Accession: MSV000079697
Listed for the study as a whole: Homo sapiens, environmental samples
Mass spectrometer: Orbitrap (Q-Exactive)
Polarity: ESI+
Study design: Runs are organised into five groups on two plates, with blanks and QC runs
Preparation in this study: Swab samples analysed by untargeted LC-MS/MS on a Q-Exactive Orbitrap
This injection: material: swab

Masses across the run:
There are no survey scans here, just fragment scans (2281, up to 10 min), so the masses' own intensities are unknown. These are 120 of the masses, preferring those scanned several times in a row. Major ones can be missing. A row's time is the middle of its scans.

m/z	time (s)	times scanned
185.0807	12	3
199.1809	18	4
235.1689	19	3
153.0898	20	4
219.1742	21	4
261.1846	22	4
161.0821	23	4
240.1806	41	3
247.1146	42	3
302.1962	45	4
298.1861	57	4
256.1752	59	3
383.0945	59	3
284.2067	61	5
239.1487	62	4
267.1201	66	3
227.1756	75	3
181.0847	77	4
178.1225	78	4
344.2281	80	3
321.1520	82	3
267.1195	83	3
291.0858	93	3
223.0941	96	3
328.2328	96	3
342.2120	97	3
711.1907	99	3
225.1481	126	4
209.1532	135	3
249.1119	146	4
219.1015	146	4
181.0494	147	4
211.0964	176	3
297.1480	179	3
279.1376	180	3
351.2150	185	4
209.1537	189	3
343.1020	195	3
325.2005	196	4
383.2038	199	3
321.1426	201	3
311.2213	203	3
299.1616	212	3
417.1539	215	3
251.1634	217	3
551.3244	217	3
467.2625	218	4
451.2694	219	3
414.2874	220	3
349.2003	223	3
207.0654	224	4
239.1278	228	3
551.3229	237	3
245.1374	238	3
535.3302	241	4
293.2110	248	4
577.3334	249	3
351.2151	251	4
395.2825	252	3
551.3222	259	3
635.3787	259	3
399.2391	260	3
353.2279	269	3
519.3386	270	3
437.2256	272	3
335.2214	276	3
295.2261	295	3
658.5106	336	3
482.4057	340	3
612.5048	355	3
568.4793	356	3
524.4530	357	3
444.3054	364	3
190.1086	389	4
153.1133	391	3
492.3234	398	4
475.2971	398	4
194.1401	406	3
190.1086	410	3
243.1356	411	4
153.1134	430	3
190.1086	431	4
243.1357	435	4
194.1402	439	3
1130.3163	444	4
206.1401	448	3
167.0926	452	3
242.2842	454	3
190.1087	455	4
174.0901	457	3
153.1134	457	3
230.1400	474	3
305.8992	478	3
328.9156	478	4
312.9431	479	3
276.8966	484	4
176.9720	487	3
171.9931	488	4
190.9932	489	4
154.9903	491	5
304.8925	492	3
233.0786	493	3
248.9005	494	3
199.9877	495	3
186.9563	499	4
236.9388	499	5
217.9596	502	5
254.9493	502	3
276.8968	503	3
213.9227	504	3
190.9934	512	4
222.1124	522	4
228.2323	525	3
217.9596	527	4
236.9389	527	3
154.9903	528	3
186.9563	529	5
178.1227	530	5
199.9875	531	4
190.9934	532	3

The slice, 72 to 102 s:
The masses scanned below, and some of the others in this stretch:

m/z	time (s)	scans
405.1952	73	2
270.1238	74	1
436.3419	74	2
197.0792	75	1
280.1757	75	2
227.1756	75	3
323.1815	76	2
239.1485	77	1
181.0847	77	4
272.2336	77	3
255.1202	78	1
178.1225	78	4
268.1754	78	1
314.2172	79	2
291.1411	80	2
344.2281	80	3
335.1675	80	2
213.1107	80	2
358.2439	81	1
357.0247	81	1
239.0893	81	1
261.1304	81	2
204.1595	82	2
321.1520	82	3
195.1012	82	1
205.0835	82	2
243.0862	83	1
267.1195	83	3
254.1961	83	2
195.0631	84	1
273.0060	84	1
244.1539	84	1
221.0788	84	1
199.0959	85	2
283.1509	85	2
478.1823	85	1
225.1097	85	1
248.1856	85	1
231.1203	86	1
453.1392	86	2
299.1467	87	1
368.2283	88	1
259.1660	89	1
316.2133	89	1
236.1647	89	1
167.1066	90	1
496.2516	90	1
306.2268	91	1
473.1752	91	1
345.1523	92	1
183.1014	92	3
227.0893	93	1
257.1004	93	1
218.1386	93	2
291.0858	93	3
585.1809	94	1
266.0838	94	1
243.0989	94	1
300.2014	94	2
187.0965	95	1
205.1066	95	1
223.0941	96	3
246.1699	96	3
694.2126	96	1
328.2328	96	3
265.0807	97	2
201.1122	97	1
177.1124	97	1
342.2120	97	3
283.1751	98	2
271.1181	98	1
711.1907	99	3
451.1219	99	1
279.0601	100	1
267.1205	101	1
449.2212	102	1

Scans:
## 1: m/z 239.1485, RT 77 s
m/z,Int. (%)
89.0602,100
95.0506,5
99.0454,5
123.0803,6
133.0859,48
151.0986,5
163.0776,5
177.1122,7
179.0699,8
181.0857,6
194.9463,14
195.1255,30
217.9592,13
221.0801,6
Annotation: Tentatively pentaethylene glycol, OCCOCCOCCOCCOCCO or a related isomer (C10H22O6, [M+H]+). A better scan would help confirm this. Confidence 0.54.
Peak formulas, by exact mass: m/z 177.1122 C8H17O4+ loss of C2H6O2; m/z 123.0803 C8H11O+; m/z 89.0602 C4H9O2+
Candidates for C10H22O6 [M+H]+, with the chance of each: 47% pentaethylene glycol, OCCOCCOCCOCCOCCO; 4% 2-[2-[1-[2-(2-hydroxyethoxy)ethoxy]ethoxy]ethoxy]ethanol, CC(OCCOCCO)OCCOCCO; 49% something else

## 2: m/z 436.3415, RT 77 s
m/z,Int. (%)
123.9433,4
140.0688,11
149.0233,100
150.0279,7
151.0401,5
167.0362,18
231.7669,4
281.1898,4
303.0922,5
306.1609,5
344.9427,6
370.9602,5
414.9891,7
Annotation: Composition C26H46NO4+; not identified further. A better scan would help confirm this. Confidence 0.90.
Peak formulas, by exact mass: m/z 149.0233 C8H5O3+
Candidates for C26H42O4 [M+NH4]+, with the chance of each: 13% Dinonyl phthalate, CCCCCCCCCOC(=O)c1ccccc1C(=O)OCCCCCCCCC; 6% 2-octadecoxycarbonylbenzoic acid, CCCCCCCCCCCCCCCCCCOC(=O)c1ccccc1C(=O)O; 5% 2-(16-methylheptadecan-7-yloxycarbonyl)benzoic acid, CCCCCCC(CCCCCCCCC(C)C)OC(=O)c1ccccc1C(=O)O; 4% 2-(2-methylheptadecan-4-yloxycarbonyl)benzoic acid, CCCCCCCCCCCCCC(CC(C)C)OC(=O)c1ccccc1C(=O)O; 3% Octyl decyl phthalate, CCCCCCCCCCOC(=O)c1ccccc1C(=O)OCCCCCCCC; 69% something else

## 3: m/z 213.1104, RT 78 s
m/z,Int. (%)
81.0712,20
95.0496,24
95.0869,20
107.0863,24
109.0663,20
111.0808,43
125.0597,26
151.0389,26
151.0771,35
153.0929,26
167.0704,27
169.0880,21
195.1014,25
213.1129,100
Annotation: Fragments with one fitting formula: 125.0597 C7H9O2+.

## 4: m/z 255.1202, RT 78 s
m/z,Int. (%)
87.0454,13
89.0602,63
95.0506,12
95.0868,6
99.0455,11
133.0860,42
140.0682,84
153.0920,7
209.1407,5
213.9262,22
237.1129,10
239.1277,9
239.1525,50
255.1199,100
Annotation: Ion formula probably C11H20NaO5+. This spectrum alone may not be enough to confirm it.

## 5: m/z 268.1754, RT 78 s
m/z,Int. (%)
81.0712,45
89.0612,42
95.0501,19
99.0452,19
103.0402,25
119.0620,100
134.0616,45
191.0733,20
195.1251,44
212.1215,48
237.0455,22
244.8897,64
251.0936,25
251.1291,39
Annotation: Ion formula probably C11H26NO6+. A better scan would help confirm this.

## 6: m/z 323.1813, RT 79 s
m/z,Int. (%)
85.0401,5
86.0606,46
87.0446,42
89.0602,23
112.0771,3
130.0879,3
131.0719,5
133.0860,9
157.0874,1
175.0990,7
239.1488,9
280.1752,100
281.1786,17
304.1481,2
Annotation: Mass differences fit HNCO to 280.1752. Ranked ion formulas (unconfirmed): C13H27N2O7+, score 0.75. Under C13H27N2O7+: peaks explained: 280.1752 C12H26NO6+, 239.1488 C10H23O6+, 89.0602 C4H9O2+, 87.0446 C4H7O2+, 86.0606 C4H8NO+, 85.0401 C3H5N2O+.

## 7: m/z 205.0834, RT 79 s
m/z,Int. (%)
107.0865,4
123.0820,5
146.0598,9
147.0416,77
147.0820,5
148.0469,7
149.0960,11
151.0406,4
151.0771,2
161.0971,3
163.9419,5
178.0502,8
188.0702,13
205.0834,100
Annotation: Ion C10H14NaO3+, likely [M+Na]+ of C10H14O3; structure open. A better scan would help confirm this. Confidence 0.79.
Peak formulas, by exact mass: m/z 205.0834 precursor; m/z 147.0416 C7H8NaO2+ loss of C3H6O; m/z 107.0865 C8H11+ loss of C2H3NaO3

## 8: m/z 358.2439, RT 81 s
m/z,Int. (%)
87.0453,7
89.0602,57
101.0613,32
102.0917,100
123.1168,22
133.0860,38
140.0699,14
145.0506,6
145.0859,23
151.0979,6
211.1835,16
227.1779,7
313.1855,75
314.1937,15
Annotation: Ion formula probably C15H36NO8+. A better scan would help confirm this. Confidence 0.76.
Peak formulas, by exact mass: m/z 313.1855 C13H29O8+ loss of C2H7N; m/z 145.0859 C7H13O3+; m/z 123.1168 C9H15+; m/z 89.0602 C4H9O2+

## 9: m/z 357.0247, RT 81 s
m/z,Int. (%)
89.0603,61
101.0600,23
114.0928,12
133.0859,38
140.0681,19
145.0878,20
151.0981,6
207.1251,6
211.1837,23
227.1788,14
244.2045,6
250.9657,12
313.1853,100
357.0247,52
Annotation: Ion formula probably C12H14NaO9S+. Another ion of the same compound would help confirm this.

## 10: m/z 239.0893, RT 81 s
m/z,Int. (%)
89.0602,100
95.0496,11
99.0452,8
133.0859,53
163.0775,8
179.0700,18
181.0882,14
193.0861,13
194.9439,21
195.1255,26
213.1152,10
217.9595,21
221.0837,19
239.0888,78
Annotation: Ion C10H16NaO5+, likely [M+Na]+ of C10H16O5; structure open. A better scan would help confirm this. Confidence 0.87.
Peak formulas, by exact mass: m/z 239.0888 precursor; m/z 179.0700 C10H11O3+; m/z 95.0496 C6H7O+; m/z 89.0602 C4H9O2+

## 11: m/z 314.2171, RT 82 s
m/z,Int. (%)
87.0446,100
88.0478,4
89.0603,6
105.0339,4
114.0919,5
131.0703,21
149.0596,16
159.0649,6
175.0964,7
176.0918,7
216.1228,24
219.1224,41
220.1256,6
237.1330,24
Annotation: Ion formula probably C13H32NO7+. Another ion of the same compound would help confirm this. Confidence 0.85.
Peak formulas, by exact mass: m/z 237.1330 C10H21O6+; m/z 219.1224 C10H19O5+; m/z 216.1228 C10H18NO4+; m/z 159.0649 C7H11O4+; m/z 149.0596 C9H9O2+; m/z 131.0703 C6H11O3+; m/z 114.0919 C6H12NO+; m/z 89.0603 C4H9O2+; m/z 87.0446 C4H7O2+

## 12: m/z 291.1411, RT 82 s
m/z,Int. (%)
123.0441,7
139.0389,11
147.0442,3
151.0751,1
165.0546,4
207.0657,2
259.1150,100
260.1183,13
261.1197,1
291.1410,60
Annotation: Ion formula probably C11H24NaO7+. Another ion of the same compound would help confirm this. Confidence 0.57.
Peak formulas, by exact mass: m/z 291.1410 precursor; m/z 259.1150 C10H20NaO6+ loss of CH4O; m/z 139.0389 C7H7O3+; m/z 123.0441 C7H7O2+

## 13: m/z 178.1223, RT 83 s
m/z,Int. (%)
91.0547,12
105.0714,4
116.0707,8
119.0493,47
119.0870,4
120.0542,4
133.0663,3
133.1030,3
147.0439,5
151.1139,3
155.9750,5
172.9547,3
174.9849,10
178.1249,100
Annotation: Mass differences fit C3H9N to 119.0493. Fragments with one fitting formula: 91.0547 C7H7+. Possible markers: 91.0547 (benzyl or tropylium).

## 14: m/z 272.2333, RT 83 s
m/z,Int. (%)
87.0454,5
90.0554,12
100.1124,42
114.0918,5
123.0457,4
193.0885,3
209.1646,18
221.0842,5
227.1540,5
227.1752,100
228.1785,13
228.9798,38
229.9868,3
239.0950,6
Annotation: Mass differences fit C2H7N to 227.1752. Fragments with one fitting formula: 114.0918 C6H12NO+, 100.1124 C6H14N+, 90.0554 C3H8NO2+.

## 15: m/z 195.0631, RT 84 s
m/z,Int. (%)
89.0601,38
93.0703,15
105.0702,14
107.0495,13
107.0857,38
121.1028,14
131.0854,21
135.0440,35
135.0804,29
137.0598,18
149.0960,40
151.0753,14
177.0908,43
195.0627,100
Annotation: Composition C8H12NaO4+; not identified further. Another ion of the same compound would help confirm this.

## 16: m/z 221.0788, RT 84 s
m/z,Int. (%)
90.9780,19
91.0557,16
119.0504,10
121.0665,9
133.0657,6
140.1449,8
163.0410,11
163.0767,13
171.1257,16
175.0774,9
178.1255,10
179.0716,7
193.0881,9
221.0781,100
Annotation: Ion formula probably C10H14NaO4+. A better scan would help confirm this.

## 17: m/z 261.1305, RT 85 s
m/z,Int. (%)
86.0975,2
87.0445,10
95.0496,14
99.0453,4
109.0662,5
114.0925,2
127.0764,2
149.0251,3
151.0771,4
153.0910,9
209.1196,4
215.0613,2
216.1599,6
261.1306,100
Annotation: Comes out with scan 1, and together they fit one molecule, C10H22O6, as [M+H]+ there and [M+Na]+ here. Going by this scan only: Fragments with one fitting formula: 95.0496 C6H7O+.

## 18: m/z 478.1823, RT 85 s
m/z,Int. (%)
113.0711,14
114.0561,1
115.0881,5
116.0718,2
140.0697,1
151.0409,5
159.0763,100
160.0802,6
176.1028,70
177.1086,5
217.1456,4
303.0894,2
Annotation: Fragments with one fitting formula: 159.0763 C6H11N2O3+, 113.0711 C5H9N2O+.

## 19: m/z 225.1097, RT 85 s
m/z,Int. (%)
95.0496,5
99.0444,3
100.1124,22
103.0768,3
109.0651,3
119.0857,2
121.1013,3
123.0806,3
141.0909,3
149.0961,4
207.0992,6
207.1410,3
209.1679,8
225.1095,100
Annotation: Ion formula probably C10H18NaO4+.

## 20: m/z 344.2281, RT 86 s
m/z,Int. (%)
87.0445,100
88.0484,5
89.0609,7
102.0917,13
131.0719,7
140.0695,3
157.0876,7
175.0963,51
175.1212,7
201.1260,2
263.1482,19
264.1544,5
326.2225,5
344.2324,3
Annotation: Likely heptaethylene glycol, OCCOCCOCCOCCOCCOCCOCCO (C14H30O8, [M+NH4]+). A better scan would help confirm this. Confidence 0.72.
Peak formulas, by exact mass: m/z 263.1482 C12H23O6+; m/z 175.0963 C8H15O4+; m/z 87.0445 C4H7O2+
Candidates for C14H30O8 [M+NH4]+, with the chance of each: 72% heptaethylene glycol, OCCOCCOCCOCCOCCOCCOCCO; 28% something else

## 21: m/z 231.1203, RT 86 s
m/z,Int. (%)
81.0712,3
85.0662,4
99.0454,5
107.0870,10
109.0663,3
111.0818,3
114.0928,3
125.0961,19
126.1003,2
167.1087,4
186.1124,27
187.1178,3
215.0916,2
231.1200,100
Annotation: Composition C9H20NaO5+; not identified further. Another ion of the same compound would help confirm this.

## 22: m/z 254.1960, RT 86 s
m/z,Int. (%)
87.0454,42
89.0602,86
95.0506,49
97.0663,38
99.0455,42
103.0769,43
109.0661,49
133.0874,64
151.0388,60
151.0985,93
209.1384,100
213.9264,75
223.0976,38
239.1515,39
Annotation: Ion formula probably C11H28NO5+. A better scan would help confirm this.

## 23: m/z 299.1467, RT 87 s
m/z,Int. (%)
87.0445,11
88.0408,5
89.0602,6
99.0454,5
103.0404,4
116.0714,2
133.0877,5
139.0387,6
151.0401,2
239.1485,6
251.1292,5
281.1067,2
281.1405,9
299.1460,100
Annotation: Composition C13H24NaO6+; not identified further. A better scan would help confirm this.

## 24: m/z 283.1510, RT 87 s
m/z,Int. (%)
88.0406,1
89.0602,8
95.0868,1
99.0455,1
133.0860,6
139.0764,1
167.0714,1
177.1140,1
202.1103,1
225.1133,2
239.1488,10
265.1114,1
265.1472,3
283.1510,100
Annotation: Ion formula probably C13H24NaO5+. A better scan would help confirm this.

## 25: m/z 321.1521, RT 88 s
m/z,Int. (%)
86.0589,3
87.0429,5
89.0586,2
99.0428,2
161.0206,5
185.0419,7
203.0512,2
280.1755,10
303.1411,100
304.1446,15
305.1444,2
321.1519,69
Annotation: Mass differences fit H2O to 303.1411.

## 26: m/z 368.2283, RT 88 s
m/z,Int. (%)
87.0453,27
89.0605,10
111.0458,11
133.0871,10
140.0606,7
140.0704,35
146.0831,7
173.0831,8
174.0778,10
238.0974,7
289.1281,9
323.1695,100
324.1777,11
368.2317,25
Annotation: Fragments with one fitting formula: 140.0704 C7H10NO2+. Ranked ion formulas (unconfirmed): C16H34NO8+, score 0.17.

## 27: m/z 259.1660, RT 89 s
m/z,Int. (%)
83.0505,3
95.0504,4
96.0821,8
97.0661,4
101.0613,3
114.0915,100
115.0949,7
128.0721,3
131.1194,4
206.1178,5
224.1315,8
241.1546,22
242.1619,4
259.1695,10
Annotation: Mass differences fit H2O to 241.1546. Ranked ion formulas (unconfirmed): C12H23N2O4+, score 0.70. The first would be C12H22N2O4 as [M+H]+. Under C12H23N2O4+: fragment formulas: 241.1546 C12H21N2O3+, 206.1178 C12H16NO2+, 114.0915 C6H12NO+.

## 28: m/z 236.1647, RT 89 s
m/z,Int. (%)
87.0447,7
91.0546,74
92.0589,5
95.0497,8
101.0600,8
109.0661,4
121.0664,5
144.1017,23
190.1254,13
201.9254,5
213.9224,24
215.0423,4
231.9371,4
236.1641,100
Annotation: Ion C14H22NO2+, likely [M+H]+ of C14H21NO2; structure open. Confidence 0.77.
Peak formulas, by exact mass: m/z 236.1641 precursor; m/z 144.1017 C7H14NO2+ loss of C7H8; m/z 101.0600 C5H9O2+; m/z 95.0497 C6H7O+; m/z 91.0546 C7H7+; m/z 87.0447 C4H7O2+

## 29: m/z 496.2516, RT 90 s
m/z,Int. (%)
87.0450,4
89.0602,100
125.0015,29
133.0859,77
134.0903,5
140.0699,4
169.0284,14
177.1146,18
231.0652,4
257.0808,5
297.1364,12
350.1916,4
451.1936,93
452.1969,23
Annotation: Ion formula probably C20H43KNO10+. Another ion of the same compound would help confirm this. Confidence 0.57.
Peak formulas, by exact mass: m/z 451.1936 C18H36KO10+ loss of C2H7N; m/z 177.1146 C11H15NO+•; m/z 140.0699 C7H10NO2+; m/z 89.0602 C4H9O2+; m/z 87.0450 C4H7O2+

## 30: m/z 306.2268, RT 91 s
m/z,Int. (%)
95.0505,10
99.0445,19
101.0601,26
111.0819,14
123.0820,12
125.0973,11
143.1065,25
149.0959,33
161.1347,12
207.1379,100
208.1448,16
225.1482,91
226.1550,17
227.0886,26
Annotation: Ion formula probably C15H32NO5+. This spectrum alone may not be enough to confirm it. Confidence 0.55.
Peak formulas, by exact mass: m/z 225.1482 C13H21O3+; m/z 207.1379 C13H19O2+; m/z 149.0959 C10H13O+; m/z 143.1065 C8H15O2+; m/z 101.0601 C5H9O2+; m/z 99.0445 C5H7O2+

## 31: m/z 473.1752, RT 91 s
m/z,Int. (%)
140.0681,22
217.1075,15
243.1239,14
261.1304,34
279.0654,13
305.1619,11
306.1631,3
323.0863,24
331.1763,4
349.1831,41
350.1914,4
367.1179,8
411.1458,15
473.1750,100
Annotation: Ion C16H35NaO12P+, likely [M+Na]+ of C16H35O12P; structure open. Confidence 0.79.
Peak formulas, by exact mass: m/z 473.1750 precursor; m/z 349.1831 C14H30NaO8+; m/z 323.0863 C10H21NaO8P+; m/z 261.1304 C10H22NaO6+; m/z 217.1075 C10H17O5+
Candidates for C16H35O12P [M+Na]+, with the chance of each: 14% O=P(O)(O)OCCOCCOCCOCCOCCOCCOCCOCCO (in silico); 86% something else

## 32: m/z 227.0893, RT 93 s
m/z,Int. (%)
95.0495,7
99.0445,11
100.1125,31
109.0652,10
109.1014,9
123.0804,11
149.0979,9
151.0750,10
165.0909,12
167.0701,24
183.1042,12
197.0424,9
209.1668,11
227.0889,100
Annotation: Fragments with one fitting formula: 99.0445 C5H7O2+.

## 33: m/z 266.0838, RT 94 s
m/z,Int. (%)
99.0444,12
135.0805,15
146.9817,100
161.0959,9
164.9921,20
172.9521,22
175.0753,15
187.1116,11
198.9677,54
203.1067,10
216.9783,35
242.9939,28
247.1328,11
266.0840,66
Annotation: Ion formula probably C8H19NaO6P+. The selected precursor is its M+1 isotope peak.

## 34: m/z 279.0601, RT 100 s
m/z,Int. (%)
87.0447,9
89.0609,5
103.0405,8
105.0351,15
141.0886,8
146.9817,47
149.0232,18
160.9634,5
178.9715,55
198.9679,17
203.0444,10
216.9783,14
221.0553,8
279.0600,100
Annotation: Ion C8H17NaO7P+, likely [M+Na]+ of C8H17O7P; structure open. Confidence 0.77.
Peak formulas, by exact mass: m/z 279.0600 precursor; m/z 221.0553 C6H15NaO5P+ loss of C2H2O2; m/z 203.0444 C6H13NaO4P+ loss of C2H4O3; m/z 178.9715 C2H5NaO6P+; m/z 149.0232 C8H5O3+; m/z 146.9817 C2H5NaO4P+; m/z 141.0886 C6H14NaO2+; m/z 87.0447 C4H7O2+
Candidates for C8H17O7P [M+Na]+, with the chance of each: 10% CCCCOCCOP(=O)(O)OCC(=O)O (in silico); 90% something else

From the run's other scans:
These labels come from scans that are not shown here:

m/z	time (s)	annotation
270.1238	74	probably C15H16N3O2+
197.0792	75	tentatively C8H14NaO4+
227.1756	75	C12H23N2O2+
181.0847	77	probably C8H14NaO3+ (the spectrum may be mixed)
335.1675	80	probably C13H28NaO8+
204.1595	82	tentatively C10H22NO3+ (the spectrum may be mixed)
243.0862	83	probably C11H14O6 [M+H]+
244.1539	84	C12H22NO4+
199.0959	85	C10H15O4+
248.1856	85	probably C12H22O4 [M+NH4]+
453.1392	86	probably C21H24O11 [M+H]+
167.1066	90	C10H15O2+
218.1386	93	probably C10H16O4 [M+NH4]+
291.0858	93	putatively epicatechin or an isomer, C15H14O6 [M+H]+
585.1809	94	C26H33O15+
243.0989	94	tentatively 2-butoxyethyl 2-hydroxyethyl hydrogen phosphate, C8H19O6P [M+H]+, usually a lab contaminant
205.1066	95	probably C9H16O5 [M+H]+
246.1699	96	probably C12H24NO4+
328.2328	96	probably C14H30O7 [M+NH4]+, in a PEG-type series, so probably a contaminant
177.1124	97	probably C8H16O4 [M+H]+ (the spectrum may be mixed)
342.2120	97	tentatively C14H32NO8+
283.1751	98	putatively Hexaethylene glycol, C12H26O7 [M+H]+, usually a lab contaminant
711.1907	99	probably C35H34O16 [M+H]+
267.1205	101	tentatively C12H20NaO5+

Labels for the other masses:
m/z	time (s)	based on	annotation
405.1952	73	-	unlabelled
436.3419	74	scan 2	probably C26H46NO4+
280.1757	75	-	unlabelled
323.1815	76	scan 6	unlabelled
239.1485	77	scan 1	tentatively pentaethylene glycol or an isomer, C10H22O6 [M+H]+, usually a lab contaminant
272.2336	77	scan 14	unlabelled
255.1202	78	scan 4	tentatively C11H20NaO5+
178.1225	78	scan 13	unlabelled
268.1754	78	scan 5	tentatively C11H26NO6+
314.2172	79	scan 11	tentatively C13H32NO7+
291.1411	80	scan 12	tentatively C11H24NaO7+
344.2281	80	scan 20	likely heptaethylene glycol, C14H30O8 [M+NH4]+, usually a lab contaminant
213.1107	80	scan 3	unlabelled
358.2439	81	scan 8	tentatively C15H36NO8+
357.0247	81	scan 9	tentatively C12H14NaO9S+
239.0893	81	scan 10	probably C10H16O5 [M+Na]+
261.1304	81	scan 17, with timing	probably [M+Na]+ of the molecule that gives 239.1485 (tentatively pentaethylene glycol or an isomer), usually a lab contaminant
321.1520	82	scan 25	unlabelled
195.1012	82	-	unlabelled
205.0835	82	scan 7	probably C10H14O3 [M+Na]+
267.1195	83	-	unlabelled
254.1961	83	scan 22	tentatively C11H28NO5+
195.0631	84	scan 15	probably C8H12NaO4+
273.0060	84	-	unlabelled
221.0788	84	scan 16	tentatively C10H14NaO4+
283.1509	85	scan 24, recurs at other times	tentatively C13H24NaO5+ (perhaps background, or a peak's tail)
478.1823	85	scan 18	unlabelled
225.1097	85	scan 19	tentatively C10H18NaO4+
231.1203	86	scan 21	probably C9H20NaO5+
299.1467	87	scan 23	probably C13H24NaO6+
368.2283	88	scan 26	unlabelled
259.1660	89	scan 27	unlabelled
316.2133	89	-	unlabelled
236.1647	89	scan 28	probably C14H21NO2 [M+H]+
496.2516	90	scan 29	tentatively C20H43KNO10+
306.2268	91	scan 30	tentatively C15H32NO5+
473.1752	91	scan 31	probably C16H35O12P [M+Na]+
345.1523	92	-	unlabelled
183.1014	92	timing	probably [M+H-H2O]+ of the molecule that gives 218.1386 (C10H16O4)
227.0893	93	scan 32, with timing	probably [M+Na]+ of the molecule that gives 205.1066 (C9H16O5)
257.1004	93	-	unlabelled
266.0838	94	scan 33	perhaps an isotope peak of C8H19NaO6P+
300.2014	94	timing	probably [M+NH4]+ of the molecule that gives 283.1751 (putatively Hexaethylene glycol), usually a lab contaminant
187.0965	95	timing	probably [M+H-H2O]+ of the molecule that gives 205.1066 (C9H16O5)
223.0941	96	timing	probably [M+Na]+ of the molecule that gives 218.1386 (C10H16O4)
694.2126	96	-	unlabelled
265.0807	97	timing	probably [M+Na]+ of the molecule that gives 243.0989 (C8H19O6P), usually a lab contaminant
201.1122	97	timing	probably [M+H]+ of the molecule that gives 218.1386 (C10H16O4)
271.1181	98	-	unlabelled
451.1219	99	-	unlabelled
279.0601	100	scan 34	probably C8H17O7P [M+Na]+
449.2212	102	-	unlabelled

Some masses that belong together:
- At 77 s, 2 masses probably come from one molecule, tentatively pentaethylene glycol or an isomer (C10H22O6), usually a lab contaminant: 239.1485 [M+H]+ and 261.1304 [M+Na]+.
- At 93 s, 4 masses probably come from one molecule, C10H16O4: 218.1386 [M+NH4]+, 201.1122 [M+H]+, 223.0941 [M+Na]+ and 183.1014 [M+H-H2O]+.
- At 94 s, 2 masses probably come from one molecule, tentatively 2-butoxyethyl 2-hydroxyethyl hydrogen phosphate (C8H19O6P), usually a lab contaminant: 243.0989 [M+H]+ and 265.0807 [M+Na]+.
- At 95 s, 3 masses probably come from one molecule, C9H16O5: 205.1066 [M+H]+, 227.0893 [M+Na]+ and 187.0965 [M+H-H2O]+.
- At 98 s, 2 masses probably come from one molecule, putatively Hexaethylene glycol (C12H26O7), usually a lab contaminant: 283.1751 [M+H]+ and 300.2014 [M+NH4]+.